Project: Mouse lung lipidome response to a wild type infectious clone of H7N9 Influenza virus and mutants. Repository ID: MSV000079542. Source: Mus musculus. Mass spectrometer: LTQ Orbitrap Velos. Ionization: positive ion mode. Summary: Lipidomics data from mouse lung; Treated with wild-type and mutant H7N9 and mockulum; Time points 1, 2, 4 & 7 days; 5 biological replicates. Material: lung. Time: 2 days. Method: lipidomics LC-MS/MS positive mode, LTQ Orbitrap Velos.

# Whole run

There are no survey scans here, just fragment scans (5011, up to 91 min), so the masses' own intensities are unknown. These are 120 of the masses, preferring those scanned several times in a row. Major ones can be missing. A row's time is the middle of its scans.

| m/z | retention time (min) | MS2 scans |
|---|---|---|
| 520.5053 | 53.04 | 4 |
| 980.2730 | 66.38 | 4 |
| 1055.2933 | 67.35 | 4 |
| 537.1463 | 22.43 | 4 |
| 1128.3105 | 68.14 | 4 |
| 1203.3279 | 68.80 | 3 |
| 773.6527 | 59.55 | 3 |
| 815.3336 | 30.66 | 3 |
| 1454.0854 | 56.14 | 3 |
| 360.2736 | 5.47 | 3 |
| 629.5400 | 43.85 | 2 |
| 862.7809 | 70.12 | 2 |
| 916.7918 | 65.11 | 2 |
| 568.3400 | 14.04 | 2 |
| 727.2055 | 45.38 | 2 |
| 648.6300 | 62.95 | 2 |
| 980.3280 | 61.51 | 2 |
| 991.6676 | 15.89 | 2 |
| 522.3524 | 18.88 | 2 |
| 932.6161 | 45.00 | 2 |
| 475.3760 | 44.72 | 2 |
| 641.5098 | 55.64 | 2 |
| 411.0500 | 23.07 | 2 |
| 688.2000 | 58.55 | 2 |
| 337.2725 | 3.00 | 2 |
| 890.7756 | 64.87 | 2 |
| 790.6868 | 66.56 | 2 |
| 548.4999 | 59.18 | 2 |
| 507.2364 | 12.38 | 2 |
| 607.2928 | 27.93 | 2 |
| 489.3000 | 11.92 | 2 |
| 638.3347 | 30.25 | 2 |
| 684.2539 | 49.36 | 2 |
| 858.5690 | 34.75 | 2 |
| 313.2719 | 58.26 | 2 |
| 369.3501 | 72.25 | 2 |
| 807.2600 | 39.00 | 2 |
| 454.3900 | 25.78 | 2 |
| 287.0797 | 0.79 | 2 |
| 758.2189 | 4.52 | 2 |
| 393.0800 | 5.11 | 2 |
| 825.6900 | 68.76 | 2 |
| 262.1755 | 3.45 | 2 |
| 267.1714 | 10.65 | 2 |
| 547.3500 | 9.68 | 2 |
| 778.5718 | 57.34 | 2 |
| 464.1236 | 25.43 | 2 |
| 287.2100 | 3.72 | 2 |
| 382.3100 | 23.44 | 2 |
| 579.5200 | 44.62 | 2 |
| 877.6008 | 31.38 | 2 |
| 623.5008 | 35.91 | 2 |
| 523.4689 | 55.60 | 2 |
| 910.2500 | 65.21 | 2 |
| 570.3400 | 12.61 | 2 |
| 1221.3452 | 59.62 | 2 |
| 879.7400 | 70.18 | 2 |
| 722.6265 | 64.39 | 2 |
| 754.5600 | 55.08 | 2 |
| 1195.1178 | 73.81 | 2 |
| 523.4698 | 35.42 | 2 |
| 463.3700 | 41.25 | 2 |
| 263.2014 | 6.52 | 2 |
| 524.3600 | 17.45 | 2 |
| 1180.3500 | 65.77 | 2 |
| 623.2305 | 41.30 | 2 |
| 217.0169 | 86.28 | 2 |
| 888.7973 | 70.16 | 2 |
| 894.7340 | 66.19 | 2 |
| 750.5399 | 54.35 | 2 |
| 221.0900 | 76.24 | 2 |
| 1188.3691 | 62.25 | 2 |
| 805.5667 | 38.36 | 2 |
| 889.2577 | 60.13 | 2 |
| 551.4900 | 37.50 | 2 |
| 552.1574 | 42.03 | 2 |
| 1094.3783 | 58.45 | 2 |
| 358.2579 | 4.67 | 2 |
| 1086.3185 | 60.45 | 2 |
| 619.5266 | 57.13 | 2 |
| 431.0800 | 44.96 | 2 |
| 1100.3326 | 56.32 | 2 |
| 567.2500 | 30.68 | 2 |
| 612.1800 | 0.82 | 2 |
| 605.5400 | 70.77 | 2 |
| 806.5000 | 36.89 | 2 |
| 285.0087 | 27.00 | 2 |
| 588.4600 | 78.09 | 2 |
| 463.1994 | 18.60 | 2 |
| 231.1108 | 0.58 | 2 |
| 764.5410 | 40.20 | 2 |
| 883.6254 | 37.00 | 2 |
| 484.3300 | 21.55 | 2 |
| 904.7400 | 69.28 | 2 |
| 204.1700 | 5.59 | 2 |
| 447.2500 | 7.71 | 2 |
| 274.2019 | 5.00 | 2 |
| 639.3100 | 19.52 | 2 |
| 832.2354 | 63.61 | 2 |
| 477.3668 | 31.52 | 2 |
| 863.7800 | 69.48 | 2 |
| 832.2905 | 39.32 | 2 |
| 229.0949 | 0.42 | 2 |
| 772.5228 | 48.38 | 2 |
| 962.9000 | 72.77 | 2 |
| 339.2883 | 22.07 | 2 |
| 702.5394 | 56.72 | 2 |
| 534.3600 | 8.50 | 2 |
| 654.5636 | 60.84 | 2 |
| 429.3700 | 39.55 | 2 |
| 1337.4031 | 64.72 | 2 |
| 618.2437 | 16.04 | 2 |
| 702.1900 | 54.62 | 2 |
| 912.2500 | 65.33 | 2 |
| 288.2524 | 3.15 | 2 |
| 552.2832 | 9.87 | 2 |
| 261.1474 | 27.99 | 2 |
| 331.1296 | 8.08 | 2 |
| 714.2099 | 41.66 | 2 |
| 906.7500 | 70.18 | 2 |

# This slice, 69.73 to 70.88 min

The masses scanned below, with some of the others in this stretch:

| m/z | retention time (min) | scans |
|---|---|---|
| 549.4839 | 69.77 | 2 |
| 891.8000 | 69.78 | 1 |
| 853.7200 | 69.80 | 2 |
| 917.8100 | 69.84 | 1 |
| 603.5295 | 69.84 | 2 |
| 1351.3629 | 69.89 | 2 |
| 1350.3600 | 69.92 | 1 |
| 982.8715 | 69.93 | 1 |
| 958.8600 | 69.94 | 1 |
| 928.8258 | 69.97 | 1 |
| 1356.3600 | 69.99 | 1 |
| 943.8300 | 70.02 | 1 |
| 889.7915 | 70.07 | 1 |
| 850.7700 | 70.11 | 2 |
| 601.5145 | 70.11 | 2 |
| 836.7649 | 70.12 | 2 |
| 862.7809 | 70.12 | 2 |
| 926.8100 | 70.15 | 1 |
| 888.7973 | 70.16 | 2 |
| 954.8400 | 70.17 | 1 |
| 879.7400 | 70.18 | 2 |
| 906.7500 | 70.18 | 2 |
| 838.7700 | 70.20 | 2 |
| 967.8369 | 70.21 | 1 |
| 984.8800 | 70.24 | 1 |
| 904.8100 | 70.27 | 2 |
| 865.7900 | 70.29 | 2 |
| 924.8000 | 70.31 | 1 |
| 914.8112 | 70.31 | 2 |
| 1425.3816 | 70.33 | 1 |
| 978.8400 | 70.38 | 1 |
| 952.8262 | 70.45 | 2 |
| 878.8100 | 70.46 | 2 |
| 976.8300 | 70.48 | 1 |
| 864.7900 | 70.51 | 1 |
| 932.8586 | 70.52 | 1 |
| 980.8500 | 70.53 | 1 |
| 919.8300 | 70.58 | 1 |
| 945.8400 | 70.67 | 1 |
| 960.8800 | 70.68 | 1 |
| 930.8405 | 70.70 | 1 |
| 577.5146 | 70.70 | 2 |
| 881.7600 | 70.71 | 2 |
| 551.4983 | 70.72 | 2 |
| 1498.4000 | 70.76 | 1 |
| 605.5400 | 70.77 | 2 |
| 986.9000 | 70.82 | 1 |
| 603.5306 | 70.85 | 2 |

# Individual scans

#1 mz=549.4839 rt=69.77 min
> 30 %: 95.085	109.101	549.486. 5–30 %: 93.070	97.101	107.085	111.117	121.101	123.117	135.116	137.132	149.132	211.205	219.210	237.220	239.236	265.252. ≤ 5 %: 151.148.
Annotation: Likely formula C35H66O5 ([M+H-H2O]+, ion C35H65O4+).
Peaks:
- 549.486 = precursor
- 265.252 = C18H33O+
- 239.236 = C16H31O+
- 237.220 = C16H29O+
- 219.210 = C16H27+
- 211.205 = C14H27O+
- 151.148 = C11H19+
- 149.132 = C11H17+
- 137.132 = C10H17+
- 135.116 = C10H15+
- 123.117 = C9H15+
- 121.101 = C9H13+
- 111.117 = C8H15+
- 109.101 = C8H13+
- 107.085 = C8H11+
- 97.101 = C7H13+
- 95.085 = C7H11+
- 93.070 = C7H9+

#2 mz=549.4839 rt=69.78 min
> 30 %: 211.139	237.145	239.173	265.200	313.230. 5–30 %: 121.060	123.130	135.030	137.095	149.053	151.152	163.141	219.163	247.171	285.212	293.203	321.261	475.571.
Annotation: Composition C35H65O4+; not identified further. This scan alone may not settle the call. Much of the strong signal is not assigned to this ion.

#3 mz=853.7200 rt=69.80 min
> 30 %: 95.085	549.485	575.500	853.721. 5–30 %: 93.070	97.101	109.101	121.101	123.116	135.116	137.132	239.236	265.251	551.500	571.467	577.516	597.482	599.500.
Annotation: Likely formula C53H98O6 ([M+Na]+, ion C53H98NaO6+). Likely class: Glycerolipids. This scan alone may not settle the call.
Peaks:
- 853.721 = precursor
- 597.482 = C37H66NaO4+
- 571.467 = C35H64NaO4+
- 265.251 = C18H33O+
- 239.236 = C16H31O+
- 137.132 = C10H17+
- 135.116 = C10H15+
- 123.116 = C9H15+
- 121.101 = C9H13+
- 109.101 = C8H13+
- 97.101 = C7H13+
- 95.085 = C7H11+
- 93.070 = C7H9+

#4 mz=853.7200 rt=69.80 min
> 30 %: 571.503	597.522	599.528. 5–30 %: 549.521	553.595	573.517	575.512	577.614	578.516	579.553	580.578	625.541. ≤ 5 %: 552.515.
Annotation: Likely formula C53H98O6 ([M+Na]+, ion C53H98NaO6+). Likely class: Glycerolipids. This scan alone may not settle the call.
Peaks:
- 625.541 = C38H73O6+
- 575.512 = C39H68NaO+
- 573.517 = C36H70NaO3+
- 571.503 = C36H68NaO3+

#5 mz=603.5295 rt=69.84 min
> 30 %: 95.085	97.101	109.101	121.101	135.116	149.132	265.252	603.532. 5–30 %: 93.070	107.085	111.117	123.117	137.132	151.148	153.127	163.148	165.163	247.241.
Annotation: Composition C39H71O4+; not identified further. Likely class: Glycerolipids.
Peaks:
- 603.532 = precursor
- 265.252 = C18H33O+
- 247.241 = C18H31+
- 165.163 = C12H21+
- 163.148 = C12H19+
- 153.127 = C10H17O+
- 151.148 = C11H19+
- 149.132 = C11H17+
- 137.132 = C10H17+
- 135.116 = C10H15+
- 123.117 = C9H15+
- 121.101 = C9H13+
- 111.117 = C8H15+
- 109.101 = C8H13+
- 107.085 = C8H11+
- 97.101 = C7H13+
- 95.085 = C7H11+
- 93.070 = C7H9+

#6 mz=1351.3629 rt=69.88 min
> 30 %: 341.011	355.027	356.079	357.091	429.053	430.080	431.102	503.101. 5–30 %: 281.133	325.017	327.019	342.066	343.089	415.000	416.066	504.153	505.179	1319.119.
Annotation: Reads as siloxane background ion. This scan alone may not settle the call.

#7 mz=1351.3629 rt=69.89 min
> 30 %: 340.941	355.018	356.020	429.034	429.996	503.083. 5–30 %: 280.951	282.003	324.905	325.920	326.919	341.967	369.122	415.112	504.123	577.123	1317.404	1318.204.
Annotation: Reads as siloxane background ion. This scan alone may not settle the call.

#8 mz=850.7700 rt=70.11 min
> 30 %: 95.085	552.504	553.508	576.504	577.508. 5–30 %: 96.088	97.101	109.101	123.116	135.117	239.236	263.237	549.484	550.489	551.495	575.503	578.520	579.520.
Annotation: Ion formula probably C53H102NO6+. What was isolated is the M+2 isotope of that ion.

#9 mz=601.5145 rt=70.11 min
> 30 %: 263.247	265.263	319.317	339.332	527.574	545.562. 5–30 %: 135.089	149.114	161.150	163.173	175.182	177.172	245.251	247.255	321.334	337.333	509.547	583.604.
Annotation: Ion formula probably C39H69O4+. This scan alone may not settle the call. Much of the strong signal is not assigned to this ion.

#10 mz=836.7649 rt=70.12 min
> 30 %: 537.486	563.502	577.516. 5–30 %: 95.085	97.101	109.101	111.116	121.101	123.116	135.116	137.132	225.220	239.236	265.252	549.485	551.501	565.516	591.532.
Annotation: Lipid: TG 49:1 (C52H98O6, [M+NH4]+).
Peaks:
- 591.532 = C38H71O4+
- 577.516 = C37H69O4+
- 565.516 = C36H69O4+
- 563.502 = C36H67O4+
- 551.501 = C35H67O4+
- 549.485 = C35H65O4+
- 537.486 = C34H65O4+
- 265.252 = C18H33O+
- 239.236 = C16H31O+
- 225.220 = C15H29O+
- 137.132 = C10H17+
- 135.116 = C10H15+
- 123.116 = C9H15+
- 121.101 = C9H13+
- 111.116 = C8H15+
- 109.101 = C8H13+
- 97.101 = C7H13+
- 95.085 = C7H11+

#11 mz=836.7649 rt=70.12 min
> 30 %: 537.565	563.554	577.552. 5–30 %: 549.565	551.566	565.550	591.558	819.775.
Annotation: Composition C52H102NO6+; not identified further. This scan alone may not settle the call.

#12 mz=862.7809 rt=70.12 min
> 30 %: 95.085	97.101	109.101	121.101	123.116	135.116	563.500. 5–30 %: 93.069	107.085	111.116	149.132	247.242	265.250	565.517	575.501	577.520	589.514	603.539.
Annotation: Ion formula probably C54H104NO6+.
Peaks:
- 575.501 = C37H67O4+
- 565.517 = C36H69O4+
- 563.500 = C36H67O4+
- 265.250 = C18H33O+
- 247.242 = C18H31+
- 149.132 = C11H17+
- 135.116 = C10H15+
- 123.116 = C9H15+
- 121.101 = C9H13+
- 111.116 = C8H15+
- 109.101 = C8H13+
- 107.085 = C8H11+
- 97.101 = C7H13+
- 95.085 = C7H11+
- 93.069 = C7H9+

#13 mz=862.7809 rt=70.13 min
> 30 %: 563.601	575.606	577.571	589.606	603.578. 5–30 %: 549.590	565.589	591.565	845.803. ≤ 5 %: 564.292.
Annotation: Ion formula probably C54H104NO6+.

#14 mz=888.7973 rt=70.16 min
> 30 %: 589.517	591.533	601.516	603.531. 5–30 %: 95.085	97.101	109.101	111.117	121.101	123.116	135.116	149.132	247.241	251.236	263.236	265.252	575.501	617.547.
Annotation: triacylglycerol; TG 53:3; C56H102O6; [M+NH4]+.
Peaks:
- 617.547 = C40H73O4+
- 603.531 = C39H71O4+
- 601.516 = C39H69O4+
- 591.533 = C38H71O4+
- 589.517 = C38H69O4+
- 575.501 = C37H67O4+
- 265.252 = C18H33O+
- 263.236 = C18H31O+
- 251.236 = C17H31O+
- 247.241 = C18H31+
- 149.132 = C11H17+
- 135.116 = C10H15+
- 123.116 = C9H15+
- 121.101 = C9H13+
- 111.117 = C8H15+
- 109.101 = C8H13+
- 97.101 = C7H13+
- 95.085 = C7H11+

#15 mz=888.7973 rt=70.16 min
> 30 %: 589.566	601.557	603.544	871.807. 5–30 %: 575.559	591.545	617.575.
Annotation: Ion formula probably C56H106NO6+. This scan alone may not settle the call.

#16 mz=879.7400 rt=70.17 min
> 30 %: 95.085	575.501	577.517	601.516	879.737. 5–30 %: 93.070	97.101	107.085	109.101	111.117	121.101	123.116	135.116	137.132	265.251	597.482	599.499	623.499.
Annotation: Ion formula probably C57H99O6+.
Peaks:
- 879.737 = precursor
- 623.499 = C41H67O4+
- 601.516 = C39H69O4+
- 599.499 = C39H67O4+
- 577.517 = C37H69O4+
- 575.501 = C37H67O4+
- 265.251 = C18H33O+
- 137.132 = C10H17+
- 135.116 = C10H15+
- 123.116 = C9H15+
- 121.101 = C9H13+
- 111.117 = C8H15+
- 109.101 = C8H13+
- 107.085 = C8H11+
- 97.101 = C7H13+
- 95.085 = C7H11+
- 93.070 = C7H9+

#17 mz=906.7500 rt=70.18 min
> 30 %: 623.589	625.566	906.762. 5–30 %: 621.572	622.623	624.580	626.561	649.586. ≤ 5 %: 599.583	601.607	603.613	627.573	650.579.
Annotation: Ion formula probably C58H100NO6+. This scan alone may not settle the call.
Peaks:
- 906.762 = precursor
- 626.561 = C42H74O3+•
- 625.566 = C46H73+
- 624.580 = C43H76O2+•

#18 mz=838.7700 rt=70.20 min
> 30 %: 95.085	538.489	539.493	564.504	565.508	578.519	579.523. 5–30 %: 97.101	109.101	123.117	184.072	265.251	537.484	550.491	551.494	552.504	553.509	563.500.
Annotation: Ion formula probably C52H102NO6+. What was isolated is the M+2 isotope of that ion.

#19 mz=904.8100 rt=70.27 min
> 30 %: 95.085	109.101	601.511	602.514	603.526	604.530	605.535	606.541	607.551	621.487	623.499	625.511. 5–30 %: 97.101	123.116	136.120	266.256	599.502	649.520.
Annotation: By mass alone: 123.116 C9H15+, 109.101 C8H13+, 97.101 C7H13+, 95.085 C7H11+.

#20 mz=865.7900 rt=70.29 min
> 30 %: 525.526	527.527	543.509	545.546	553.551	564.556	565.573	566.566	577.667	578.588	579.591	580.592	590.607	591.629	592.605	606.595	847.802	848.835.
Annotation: Ion formula probably C53H105N2O6+. Another ion of the same compound would help confirm this.

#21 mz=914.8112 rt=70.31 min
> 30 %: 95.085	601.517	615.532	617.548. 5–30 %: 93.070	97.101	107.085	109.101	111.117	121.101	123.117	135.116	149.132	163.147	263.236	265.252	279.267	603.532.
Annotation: Level 3: TG 55:4 | C58H104O6 | [M+NH4]+.
Peaks:
- 617.548 = C40H73O4+
- 615.532 = C40H71O4+
- 603.532 = C39H71O4+
- 601.517 = C39H69O4+
- 279.267 = C19H35O+
- 265.252 = C18H33O+
- 263.236 = C18H31O+
- 163.147 = C12H19+
- 149.132 = C11H17+
- 135.116 = C10H15+
- 123.117 = C9H15+
- 121.101 = C9H13+
- 111.117 = C8H15+
- 109.101 = C8H13+
- 107.085 = C8H11+
- 97.101 = C7H13+
- 95.085 = C7H11+
- 93.070 = C7H9+

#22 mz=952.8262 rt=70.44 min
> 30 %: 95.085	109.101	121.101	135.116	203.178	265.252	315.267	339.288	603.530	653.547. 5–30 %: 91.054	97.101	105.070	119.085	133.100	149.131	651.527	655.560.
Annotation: Lipid: TG 58:6 (C61H106O6, [M+NH4]+). Only the total of carbons and double bonds is known.
Peaks:
- 653.547 = C43H73O4+
- 603.530 = C39H71O4+
- 339.288 = C21H39O3+
- 315.267 = C22H35O+
- 265.252 = C18H33O+
- 203.178 = C15H23+
- 149.131 = C11H17+
- 135.116 = C10H15+
- 133.100 = C10H13+
- 121.101 = C9H13+
- 119.085 = C9H11+
- 109.101 = C8H13+
- 105.070 = C8H9+
- 97.101 = C7H13+
- 95.085 = C7H11+
- 91.054 = C7H7+

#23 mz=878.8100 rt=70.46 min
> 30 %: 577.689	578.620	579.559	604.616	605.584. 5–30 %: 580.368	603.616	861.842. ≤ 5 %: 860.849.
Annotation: Composition C55H108NO6+; not identified further. This scan alone may not settle the call.
Peaks:
- 605.584 = C40H77O3+
- 578.620 = C39H80NO+

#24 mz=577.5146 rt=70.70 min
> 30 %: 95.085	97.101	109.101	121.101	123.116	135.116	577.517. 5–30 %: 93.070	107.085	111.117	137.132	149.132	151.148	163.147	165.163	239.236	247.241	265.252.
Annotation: Composition C37H69O4+; not identified further.
Peaks:
- 577.517 = precursor
- 265.252 = C18H33O+
- 247.241 = C18H31+
- 239.236 = C16H31O+
- 165.163 = C12H21+
- 163.147 = C12H19+
- 151.148 = C11H19+
- 149.132 = C11H17+
- 137.132 = C10H17+
- 135.116 = C10H15+
- 123.116 = C9H15+
- 121.101 = C9H13+
- 111.117 = C8H15+
- 109.101 = C8H13+
- 107.085 = C8H11+
- 97.101 = C7H13+
- 95.085 = C7H11+
- 93.070 = C7H9+

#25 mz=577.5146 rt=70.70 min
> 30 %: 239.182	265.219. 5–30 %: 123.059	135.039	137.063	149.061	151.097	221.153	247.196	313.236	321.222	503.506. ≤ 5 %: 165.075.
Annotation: Composition C37H69O4+; not identified further. This scan alone may not settle the call. Much of the strong signal is not assigned to this ion.

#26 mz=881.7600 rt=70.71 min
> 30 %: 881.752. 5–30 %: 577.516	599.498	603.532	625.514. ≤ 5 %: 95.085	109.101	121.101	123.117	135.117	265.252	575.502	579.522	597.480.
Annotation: By mass alone: 121.101 C9H13+, 109.101 C8H13+, 95.085 C7H11+.

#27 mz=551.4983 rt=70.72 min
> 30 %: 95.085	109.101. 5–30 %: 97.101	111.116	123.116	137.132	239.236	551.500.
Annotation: Composition C35H67O4+; not identified further.
Peaks:
- 551.500 = precursor
- 239.236 = C16H31O+
- 137.132 = C10H17+
- 123.116 = C9H15+
- 111.116 = C8H15+
- 109.101 = C8H13+
- 97.101 = C7H13+
- 95.085 = C7H11+

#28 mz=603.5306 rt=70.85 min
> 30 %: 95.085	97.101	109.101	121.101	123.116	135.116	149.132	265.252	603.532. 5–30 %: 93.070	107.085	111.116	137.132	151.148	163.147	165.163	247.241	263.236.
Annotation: Likely formula C39H72O5 ([M+H-H2O]+, ion C39H71O4+).
Peaks:
- 603.532 = precursor
- 265.252 = C18H33O+
- 263.236 = C18H31O+
- 247.241 = C18H31+
- 165.163 = C12H21+
- 163.147 = C12H19+
- 151.148 = C11H19+
- 149.132 = C11H17+
- 137.132 = C10H17+
- 135.116 = C10H15+
- 123.116 = C9H15+
- 121.101 = C9H13+
- 111.116 = C8H15+
- 109.101 = C8H13+
- 107.085 = C8H11+
- 97.101 = C7H13+
- 95.085 = C7H11+
- 93.070 = C7H9+

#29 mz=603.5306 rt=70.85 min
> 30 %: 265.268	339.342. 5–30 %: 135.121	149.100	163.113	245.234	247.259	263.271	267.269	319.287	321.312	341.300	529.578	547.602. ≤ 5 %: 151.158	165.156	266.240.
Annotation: Ion formula probably C39H71O4+. Much of the strong signal is not assigned to this ion.

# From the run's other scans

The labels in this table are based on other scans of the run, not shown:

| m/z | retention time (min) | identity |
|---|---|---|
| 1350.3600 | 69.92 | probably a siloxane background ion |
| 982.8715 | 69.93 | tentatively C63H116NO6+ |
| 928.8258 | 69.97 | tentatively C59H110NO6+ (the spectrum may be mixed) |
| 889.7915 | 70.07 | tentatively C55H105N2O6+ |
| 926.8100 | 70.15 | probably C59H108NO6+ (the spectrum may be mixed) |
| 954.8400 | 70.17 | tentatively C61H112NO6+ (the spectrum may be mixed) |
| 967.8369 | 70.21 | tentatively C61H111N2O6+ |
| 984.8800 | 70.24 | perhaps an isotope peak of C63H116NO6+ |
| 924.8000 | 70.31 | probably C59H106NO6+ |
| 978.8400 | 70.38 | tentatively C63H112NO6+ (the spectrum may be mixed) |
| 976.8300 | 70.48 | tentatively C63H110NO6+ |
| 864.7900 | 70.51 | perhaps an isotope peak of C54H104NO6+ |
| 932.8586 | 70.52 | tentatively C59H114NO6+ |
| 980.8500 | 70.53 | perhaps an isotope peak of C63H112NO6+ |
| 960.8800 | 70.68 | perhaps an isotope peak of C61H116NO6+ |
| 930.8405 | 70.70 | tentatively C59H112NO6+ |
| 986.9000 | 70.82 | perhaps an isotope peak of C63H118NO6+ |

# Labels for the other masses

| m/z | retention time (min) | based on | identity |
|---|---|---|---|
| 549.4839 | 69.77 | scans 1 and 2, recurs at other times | probably C35H66O5 [M+H-H2O]+ (perhaps background, or a peak's tail) |
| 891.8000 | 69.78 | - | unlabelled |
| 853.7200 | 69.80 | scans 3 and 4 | probably C53H98O6 [M+Na]+ |
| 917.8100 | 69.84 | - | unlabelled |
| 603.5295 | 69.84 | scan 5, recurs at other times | C39H71O4+ (perhaps background, or a peak's tail) |
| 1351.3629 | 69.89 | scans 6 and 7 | probably a siloxane background ion |
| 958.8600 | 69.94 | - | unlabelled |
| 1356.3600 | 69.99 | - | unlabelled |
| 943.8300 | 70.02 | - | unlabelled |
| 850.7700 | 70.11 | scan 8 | perhaps an isotope peak of C53H102NO6+ |
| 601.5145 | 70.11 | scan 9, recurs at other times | tentatively C39H69O4+ (the spectrum may be mixed) (perhaps background, or a peak's tail) |
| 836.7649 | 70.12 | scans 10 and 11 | TG 49:1, C52H98O6 [M+NH4]+ |
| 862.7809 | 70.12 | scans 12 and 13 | tentatively C54H104NO6+ |
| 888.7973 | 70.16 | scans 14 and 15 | TG 53:3, C56H102O6 [M+NH4]+ |
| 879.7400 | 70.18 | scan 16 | tentatively C57H99O6+ |
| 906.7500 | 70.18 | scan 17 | tentatively C58H100NO6+ |
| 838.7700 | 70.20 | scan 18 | perhaps an isotope peak of C52H102NO6+ |
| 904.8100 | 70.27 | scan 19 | unlabelled |
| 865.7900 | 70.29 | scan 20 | tentatively C53H105N2O6+ |
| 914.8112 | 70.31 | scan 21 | TG 55:4, C58H104O6 [M+NH4]+ |
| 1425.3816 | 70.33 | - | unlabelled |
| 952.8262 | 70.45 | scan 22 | TG 58:6, C61H106O6 [M+NH4]+ |
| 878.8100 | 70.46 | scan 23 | probably C55H108NO6+ |
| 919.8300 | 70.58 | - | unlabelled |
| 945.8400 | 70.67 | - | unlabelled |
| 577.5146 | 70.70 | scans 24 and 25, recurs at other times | C37H69O4+ (perhaps background, or a peak's tail) |
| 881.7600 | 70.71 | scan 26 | unlabelled |
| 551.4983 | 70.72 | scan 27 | C35H67O4+ |
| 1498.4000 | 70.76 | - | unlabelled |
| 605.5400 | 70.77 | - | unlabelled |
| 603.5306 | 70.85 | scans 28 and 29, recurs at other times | probably C39H72O5 [M+H-H2O]+ (perhaps background, or a peak's tail) |